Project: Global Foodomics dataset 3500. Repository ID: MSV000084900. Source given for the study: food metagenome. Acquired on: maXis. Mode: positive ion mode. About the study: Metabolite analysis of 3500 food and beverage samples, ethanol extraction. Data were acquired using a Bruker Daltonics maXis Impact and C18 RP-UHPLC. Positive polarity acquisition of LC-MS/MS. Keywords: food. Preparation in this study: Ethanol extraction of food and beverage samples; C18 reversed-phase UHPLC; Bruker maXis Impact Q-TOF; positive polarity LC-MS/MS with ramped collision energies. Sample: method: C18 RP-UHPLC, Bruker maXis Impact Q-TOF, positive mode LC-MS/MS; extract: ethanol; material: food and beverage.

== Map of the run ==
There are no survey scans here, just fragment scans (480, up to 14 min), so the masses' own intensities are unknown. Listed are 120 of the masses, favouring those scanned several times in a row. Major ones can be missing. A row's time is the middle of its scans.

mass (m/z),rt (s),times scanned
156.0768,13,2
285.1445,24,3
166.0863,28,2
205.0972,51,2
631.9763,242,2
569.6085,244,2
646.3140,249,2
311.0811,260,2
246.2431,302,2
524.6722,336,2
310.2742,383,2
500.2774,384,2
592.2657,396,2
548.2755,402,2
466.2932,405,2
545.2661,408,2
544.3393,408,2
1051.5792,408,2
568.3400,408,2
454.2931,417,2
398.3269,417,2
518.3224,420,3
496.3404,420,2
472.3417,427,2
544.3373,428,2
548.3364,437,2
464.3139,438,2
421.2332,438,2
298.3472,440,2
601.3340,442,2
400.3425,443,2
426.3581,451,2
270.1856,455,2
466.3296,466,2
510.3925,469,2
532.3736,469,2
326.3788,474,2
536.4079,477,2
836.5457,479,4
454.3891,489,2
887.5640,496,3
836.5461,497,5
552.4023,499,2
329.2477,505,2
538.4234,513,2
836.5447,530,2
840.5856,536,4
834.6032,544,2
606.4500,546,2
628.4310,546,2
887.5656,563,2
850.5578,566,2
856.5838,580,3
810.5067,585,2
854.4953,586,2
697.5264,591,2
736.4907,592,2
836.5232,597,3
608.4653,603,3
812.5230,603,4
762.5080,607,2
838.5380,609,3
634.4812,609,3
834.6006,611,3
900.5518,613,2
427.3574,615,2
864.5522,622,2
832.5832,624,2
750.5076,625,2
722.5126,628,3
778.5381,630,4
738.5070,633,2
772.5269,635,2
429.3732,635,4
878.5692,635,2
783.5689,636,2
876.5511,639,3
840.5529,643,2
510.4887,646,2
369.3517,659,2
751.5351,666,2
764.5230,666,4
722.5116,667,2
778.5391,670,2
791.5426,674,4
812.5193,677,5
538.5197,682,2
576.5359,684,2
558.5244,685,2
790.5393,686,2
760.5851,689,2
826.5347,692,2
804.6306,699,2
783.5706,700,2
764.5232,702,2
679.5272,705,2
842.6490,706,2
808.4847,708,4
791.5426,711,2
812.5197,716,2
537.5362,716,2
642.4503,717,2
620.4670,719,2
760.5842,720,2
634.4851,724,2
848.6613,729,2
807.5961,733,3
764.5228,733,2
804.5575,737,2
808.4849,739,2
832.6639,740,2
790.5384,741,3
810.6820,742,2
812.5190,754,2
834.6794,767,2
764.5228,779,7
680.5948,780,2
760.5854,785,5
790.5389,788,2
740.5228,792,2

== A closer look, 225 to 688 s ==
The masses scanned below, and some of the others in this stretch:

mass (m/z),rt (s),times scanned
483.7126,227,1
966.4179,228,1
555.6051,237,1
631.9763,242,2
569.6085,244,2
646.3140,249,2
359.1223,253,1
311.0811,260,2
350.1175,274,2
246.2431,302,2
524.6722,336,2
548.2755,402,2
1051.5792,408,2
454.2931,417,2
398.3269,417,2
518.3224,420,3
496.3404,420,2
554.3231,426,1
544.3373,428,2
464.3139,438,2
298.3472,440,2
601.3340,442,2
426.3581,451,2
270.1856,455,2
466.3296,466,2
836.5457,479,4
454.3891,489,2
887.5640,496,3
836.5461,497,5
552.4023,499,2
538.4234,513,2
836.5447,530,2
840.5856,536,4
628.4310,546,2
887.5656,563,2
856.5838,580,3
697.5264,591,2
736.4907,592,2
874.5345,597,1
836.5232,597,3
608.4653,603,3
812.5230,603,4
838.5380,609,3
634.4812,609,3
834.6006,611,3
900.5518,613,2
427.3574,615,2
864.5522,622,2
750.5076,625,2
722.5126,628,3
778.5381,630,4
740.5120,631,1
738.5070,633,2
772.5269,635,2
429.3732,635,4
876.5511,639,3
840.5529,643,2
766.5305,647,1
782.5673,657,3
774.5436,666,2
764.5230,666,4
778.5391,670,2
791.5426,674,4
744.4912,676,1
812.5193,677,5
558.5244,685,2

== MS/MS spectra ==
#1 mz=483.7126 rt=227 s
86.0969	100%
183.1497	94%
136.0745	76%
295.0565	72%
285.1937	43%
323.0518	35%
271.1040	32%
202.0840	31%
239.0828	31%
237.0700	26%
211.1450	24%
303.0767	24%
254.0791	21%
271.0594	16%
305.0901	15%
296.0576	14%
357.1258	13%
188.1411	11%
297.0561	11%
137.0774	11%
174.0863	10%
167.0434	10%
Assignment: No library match. No confident formula. Small ions: 86.0969 C5H12N+.

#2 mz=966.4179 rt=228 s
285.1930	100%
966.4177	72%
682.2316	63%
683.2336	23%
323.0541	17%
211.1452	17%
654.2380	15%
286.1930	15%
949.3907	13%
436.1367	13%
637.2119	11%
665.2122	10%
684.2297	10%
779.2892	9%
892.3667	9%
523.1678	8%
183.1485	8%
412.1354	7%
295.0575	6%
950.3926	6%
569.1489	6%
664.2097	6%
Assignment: C41H64N11O12S2+; most likely C41H63N11O12S2 as [M+H]+. No structure assigned. Class: Polypeptides.
Peak assignments:
183.1485: C10H19N2O+
949.3907: C41H61N10O12S2+ (loss of NH3)
966.4177: precursor
Ranked candidates for C41H63N11O12S2 [M+H]+:
CCC(C)C1NC(=O)C(Cc2ccc(O)cc2)NC(=O)C(N)CSSCC(C(=O)N2CCCC2C(=O)NC(C(=O)NCC(N)=O)C(C)CC)NC(=O)C(CC(N)=O)NC(=O)C(CO)NC1=O, p=0.44
CCC(C)C1NC(=O)C(Cc2ccc(O)cc2)NC(=O)C(N)CSSCC(C(=O)N2CCCC2C(=O)NC(CC(C)C)C(=O)NCC(N)=O)NC(=O)C(CC(N)=O)NC(=O)C(CO)NC1=O, p=0.18
none of these, p=0.38

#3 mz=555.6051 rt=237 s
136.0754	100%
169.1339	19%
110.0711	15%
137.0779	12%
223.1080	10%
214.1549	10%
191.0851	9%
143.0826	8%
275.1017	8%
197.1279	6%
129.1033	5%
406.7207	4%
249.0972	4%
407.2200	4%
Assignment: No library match. No confident formula. Small ions: 169.1339 C9H17N2O+, 136.0754 C8H10NO+, 110.0711 C5H8N3+. Often a marker: 136.0754 (tyrosine immonium); isomers are possible.

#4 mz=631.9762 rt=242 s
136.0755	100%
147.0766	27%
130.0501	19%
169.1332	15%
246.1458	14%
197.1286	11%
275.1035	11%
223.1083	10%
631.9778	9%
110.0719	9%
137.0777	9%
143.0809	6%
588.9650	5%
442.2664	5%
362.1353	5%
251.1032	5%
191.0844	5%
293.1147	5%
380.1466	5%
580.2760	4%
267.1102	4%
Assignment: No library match. No confident formula. Small ions: 147.0766 C5H11N2O3+, 136.0755 C8H10NO+, 130.0501 C5H8NO3+. Often a marker: 136.0755 (tyrosine immonium); isomers are possible.

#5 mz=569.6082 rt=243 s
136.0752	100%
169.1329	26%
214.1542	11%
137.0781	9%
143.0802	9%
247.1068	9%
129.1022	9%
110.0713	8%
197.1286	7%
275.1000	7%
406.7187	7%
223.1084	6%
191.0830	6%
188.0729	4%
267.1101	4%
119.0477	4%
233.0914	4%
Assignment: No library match. No confident formula. Small ions: 129.1022 C6H13N2O+, 110.0713 C5H8N3+.

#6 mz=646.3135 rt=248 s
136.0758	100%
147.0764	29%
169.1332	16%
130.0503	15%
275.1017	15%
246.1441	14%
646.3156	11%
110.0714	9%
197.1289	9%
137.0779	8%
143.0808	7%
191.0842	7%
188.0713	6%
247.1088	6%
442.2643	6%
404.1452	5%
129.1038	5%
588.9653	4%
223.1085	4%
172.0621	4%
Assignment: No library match. No confident formula. Small ions: 147.0764 C5H11N2O3+, 136.0758 C8H10NO+, 130.0503 C5H8NO3+, 110.0714 C5H8N3+. Often a marker: 136.0758 (tyrosine immonium); isomers are possible.

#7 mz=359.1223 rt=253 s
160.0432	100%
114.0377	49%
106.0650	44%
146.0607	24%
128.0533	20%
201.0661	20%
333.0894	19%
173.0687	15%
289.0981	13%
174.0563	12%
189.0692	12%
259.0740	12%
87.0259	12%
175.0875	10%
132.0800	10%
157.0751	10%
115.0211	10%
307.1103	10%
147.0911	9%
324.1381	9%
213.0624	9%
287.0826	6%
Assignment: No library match. No confident formula. Small ions: 106.0650 C7H8N+.

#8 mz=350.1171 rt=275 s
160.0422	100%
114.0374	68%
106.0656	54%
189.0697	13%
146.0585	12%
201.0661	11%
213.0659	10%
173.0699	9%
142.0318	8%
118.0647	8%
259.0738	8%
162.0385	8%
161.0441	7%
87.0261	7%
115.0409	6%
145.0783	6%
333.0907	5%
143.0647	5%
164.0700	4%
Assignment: [M+H]+ of C16H19N3O4S; probably Ampicillin, CC1(C)SC2C(NC(=O)C(N)c3ccccc3)C(=O)N2C1C(=O)O or a near isomer. Class: Lactams.
Peak assignments:
87.0261: C4H7S+
106.0656: C7H8N+
114.0374: C5H8NS+
118.0647: C8H8N+
142.0318: C6H8NOS+
143.0647: C6H11N2S+
160.0422: C6H10NO2S+
164.0700: C9H10NO2+
201.0661: C11H9N2O2+
213.0659: C12H9N2O2+
333.0907: C16H17N2O4S+ (loss of NH3)

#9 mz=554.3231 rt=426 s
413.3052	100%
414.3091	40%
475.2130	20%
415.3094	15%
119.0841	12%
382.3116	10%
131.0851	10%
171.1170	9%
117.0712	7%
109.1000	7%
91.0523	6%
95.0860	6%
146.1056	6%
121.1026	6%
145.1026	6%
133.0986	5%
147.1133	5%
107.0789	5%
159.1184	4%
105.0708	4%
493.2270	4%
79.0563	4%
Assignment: LPE 24:6, C29H48NO7P, [M+H]+; lysophosphatidylethanolamine by its class-specific fragments. The chain is known only by its carbons and double bonds.
Peak assignments:
95.0860: C7H11+
105.0708: C8H9+
131.0851: C10H11+
171.1170: C13H15+
382.3116: C26H40NO+
413.3052: C27H41O3+

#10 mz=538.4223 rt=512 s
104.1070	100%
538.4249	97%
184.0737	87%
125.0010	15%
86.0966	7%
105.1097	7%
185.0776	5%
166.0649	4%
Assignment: Tentatively the lipid LPC O-20:0 (C28H60NO6P, [M+H]+).
Peak assignments:
86.0966: C5H12N+
104.1070: C5H14NO+
538.4249: precursor

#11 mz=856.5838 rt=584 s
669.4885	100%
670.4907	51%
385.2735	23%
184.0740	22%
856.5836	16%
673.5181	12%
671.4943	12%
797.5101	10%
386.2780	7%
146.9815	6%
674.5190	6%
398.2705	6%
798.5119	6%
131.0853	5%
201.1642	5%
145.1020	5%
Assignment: Tentatively the lipid PC 40:6 (C48H84NO8P, [M+Na]+). This scan alone may not settle the call.
Peak assignments:
131.0853: C10H11+
145.1020: C11H13+
146.9815: C2H5NaO4P+
201.1642: C15H21+
385.2735: C25H37O3+
398.2705: C25H36NO3+
797.5101: C45H75NaO8P+ (loss of C3H9N)
856.5836: precursor

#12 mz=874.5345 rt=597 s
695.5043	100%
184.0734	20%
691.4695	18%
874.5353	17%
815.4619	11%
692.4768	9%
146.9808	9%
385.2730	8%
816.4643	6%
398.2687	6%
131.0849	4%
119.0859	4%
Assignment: Likely the lipid PC 42:11 (C50H78NO8P, [M+Na]+). This scan alone may not settle the call.
Peak assignments:
119.0859: C9H11+
131.0849: C10H11+
398.2687: C25H36NO3+
692.4768: C41H68NNaO4P+
695.5043: C47H67O4+
815.4619: C47H69NaO8P+ (loss of C3H9N)
874.5353: precursor

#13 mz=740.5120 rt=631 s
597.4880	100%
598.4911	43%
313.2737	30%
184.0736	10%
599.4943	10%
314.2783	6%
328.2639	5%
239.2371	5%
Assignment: The ion is C41H73NO8P+. Class: Glycerophospholipids. What was isolated is the M+2 isotope of that ion.

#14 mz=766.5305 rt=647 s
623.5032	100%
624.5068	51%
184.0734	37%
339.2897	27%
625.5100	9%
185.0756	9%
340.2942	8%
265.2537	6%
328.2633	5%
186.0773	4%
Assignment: Best ion formula, uncertain: C43H75NO8P+. What was isolated is the M+2 isotope of that ion.

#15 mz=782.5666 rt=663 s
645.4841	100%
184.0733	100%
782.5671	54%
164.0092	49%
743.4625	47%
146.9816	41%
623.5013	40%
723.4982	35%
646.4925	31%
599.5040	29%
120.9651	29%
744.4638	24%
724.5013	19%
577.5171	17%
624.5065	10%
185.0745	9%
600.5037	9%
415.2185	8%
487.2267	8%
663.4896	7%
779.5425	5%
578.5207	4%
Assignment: The ion is C42H82NNaO8P+. Class: Glycerophospholipids. This scan alone may not settle the call.
Peak assignments:
146.9816: C2H5NaO4P+
164.0092: C2H8NNaO4P+
577.5171: C35H70NaO4+
599.5040: C39H67O4+
646.4925: C37H70NNaO4P+
782.5671: precursor

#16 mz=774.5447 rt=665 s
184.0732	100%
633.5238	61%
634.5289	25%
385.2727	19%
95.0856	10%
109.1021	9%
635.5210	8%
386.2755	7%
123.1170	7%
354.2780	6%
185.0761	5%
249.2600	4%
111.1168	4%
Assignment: Level 4: C45H77NO7P+.
Peak assignments:
95.0856: C7H11+
109.1021: C8H13+
111.1168: C8H15+
123.1170: C9H15+
354.2780: C17H41NO4P+
633.5238: C43H69O3+

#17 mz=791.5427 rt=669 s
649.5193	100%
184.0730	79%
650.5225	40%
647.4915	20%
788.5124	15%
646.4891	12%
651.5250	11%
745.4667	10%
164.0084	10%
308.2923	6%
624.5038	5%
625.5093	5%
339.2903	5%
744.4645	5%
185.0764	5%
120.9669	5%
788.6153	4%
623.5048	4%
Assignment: Best ion formula, uncertain: C45H77NO8P+. What was isolated is the M+1 isotope of that ion.

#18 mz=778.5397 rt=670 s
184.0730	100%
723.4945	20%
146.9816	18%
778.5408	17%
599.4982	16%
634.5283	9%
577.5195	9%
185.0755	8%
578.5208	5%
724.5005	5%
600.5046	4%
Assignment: C44H77NO8P+; most likely C44H76NO8P as [M+H]+. No structure assigned. Class: Glycerophospholipids.
Peak assignments:
577.5195: C37H69O4+
723.4945: C41H72O8P+ (loss of C3H5N)
778.5408: precursor

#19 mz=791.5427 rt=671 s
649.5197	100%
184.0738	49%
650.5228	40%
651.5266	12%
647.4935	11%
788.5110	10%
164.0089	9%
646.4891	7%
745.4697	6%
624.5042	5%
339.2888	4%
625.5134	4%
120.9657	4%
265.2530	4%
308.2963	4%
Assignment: Best ion formula, uncertain: C45H77NO8P+. What was isolated is the M+1 isotope of that ion.

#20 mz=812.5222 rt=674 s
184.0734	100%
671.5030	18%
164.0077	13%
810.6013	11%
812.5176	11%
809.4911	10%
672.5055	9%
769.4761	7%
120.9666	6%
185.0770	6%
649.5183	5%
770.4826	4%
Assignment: Best ion formula, uncertain: C45H76NNaO8P+. Class: Glycerophospholipids.
Peak assignments:
164.0077: C2H8NNaO4P+
769.4761: C43H71NaO8P+ (loss of C2H5N)
812.5176: precursor

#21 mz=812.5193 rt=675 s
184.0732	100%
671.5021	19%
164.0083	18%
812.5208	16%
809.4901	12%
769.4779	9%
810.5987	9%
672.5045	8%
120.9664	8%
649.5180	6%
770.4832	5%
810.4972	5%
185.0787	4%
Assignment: Best ion formula, uncertain: C45H76NNaO8P+. Class: Glycerophospholipids.
Peak assignments:
164.0083: C2H8NNaO4P+
769.4779: C43H71NaO8P+ (loss of C2H5N)
812.5208: precursor

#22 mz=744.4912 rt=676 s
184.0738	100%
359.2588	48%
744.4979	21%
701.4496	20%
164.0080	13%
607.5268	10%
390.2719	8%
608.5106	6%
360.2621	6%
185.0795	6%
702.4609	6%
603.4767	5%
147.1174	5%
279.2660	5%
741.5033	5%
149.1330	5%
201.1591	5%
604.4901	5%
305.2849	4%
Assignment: Best ion formula, uncertain: C41H72NNaO7P+. Another ion of the same compound would help confirm this.
Peak assignments:
147.1174: C11H15+
149.1330: C11H17+
164.0080: C2H8NNaO4P+
279.2660: C17H36NaO+
305.2849: C21H37O+
359.2588: C23H35O3+
744.4979: precursor

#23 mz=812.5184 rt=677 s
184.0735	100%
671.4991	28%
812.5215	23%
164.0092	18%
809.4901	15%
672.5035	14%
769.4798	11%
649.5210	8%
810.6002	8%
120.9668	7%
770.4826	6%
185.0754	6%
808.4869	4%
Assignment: Best ion formula, uncertain: C45H76NNaO8P+. Class: Glycerophospholipids.
Peak assignments:
164.0092: C2H8NNaO4P+
649.5210: C43H69O4+
769.4798: C43H71NaO8P+ (loss of C2H5N)
812.5215: precursor

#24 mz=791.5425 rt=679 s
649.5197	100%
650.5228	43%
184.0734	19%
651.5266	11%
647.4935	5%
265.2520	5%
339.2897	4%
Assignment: Best ion formula, uncertain: C45H77NO8P+. What was isolated is the M+1 isotope of that ion.

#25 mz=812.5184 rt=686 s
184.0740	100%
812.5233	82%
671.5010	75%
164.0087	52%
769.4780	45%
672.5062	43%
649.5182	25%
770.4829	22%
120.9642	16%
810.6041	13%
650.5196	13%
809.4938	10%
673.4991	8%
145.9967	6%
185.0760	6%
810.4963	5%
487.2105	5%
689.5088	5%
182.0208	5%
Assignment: Best ion formula, uncertain: C45H76NNaO8P+. Class: Glycerophospholipids.
Peak assignments:
164.0087: C2H8NNaO4P+
671.5010: C43H68NaO4+
769.4780: C43H71NaO8P+ (loss of C2H5N)
812.5233: precursor

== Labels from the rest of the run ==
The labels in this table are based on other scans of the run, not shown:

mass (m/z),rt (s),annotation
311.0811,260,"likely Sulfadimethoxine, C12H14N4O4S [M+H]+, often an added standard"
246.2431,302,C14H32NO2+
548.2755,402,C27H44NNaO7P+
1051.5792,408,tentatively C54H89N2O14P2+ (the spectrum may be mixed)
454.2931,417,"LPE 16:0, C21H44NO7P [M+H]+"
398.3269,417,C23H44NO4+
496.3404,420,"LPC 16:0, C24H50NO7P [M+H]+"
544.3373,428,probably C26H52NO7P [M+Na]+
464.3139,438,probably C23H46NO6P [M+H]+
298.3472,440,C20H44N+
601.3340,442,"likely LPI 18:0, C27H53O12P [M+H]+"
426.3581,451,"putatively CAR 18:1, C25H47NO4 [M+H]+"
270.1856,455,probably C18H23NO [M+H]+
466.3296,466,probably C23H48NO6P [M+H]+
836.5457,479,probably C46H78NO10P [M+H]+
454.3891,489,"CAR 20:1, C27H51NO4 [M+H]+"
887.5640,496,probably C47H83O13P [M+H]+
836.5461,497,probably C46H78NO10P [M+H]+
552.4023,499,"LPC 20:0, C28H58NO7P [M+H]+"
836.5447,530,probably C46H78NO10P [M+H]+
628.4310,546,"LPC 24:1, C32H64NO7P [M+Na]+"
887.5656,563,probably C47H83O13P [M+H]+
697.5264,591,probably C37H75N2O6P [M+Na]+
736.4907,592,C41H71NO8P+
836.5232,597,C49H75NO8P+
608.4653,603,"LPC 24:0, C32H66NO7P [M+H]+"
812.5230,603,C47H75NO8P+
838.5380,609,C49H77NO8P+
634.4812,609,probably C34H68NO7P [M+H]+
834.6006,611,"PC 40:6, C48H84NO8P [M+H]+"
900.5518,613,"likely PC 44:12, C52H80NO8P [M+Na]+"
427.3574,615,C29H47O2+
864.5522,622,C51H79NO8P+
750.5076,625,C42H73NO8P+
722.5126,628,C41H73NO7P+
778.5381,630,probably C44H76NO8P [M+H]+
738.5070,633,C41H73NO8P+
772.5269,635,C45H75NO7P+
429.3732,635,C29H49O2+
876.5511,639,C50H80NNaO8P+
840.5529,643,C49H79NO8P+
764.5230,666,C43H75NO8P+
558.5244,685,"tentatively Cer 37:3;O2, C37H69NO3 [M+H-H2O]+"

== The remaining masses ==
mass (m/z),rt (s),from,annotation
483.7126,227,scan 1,unknown
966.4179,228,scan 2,probably C41H63N11O12S2 [M+H]+
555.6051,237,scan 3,unknown
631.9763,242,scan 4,unknown
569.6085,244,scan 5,unknown
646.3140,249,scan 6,unknown
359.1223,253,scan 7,unknown
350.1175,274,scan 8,"likely Ampicillin or an isomer, C16H19N3O4S [M+H]+"
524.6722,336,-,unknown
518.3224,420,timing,probably [M+Na]+ of the molecule that gives 496.3404 (LPC 16:0)
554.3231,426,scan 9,"LPE 24:6, C29H48NO7P [M+H]+"
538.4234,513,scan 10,"tentatively LPC O-20:0, C28H60NO6P [M+H]+"
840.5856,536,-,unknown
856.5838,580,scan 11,"tentatively PC 40:6, C48H84NO8P [M+Na]+"
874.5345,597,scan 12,"likely PC 42:11, C50H78NO8P [M+Na]+"
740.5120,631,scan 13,perhaps an isotope peak of C41H73NO8P+
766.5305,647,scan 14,perhaps an isotope peak of C43H75NO8P+
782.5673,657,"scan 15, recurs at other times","probably C42H82NNaO8P+ (perhaps background, or a peak's tail)"
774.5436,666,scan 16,C45H77NO7P+
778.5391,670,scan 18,probably C44H76NO8P [M+H]+
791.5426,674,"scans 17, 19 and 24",perhaps an isotope peak of C45H77NO8P+
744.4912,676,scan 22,tentatively C41H72NNaO7P+
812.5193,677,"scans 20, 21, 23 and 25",tentatively C45H76NNaO8P+

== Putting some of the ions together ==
- At 420 s, 2 masses probably come from one molecule, LPC 16:0 (C24H50NO7P): 496.3404 [M+H]+ and 518.3224 [M+Na]+.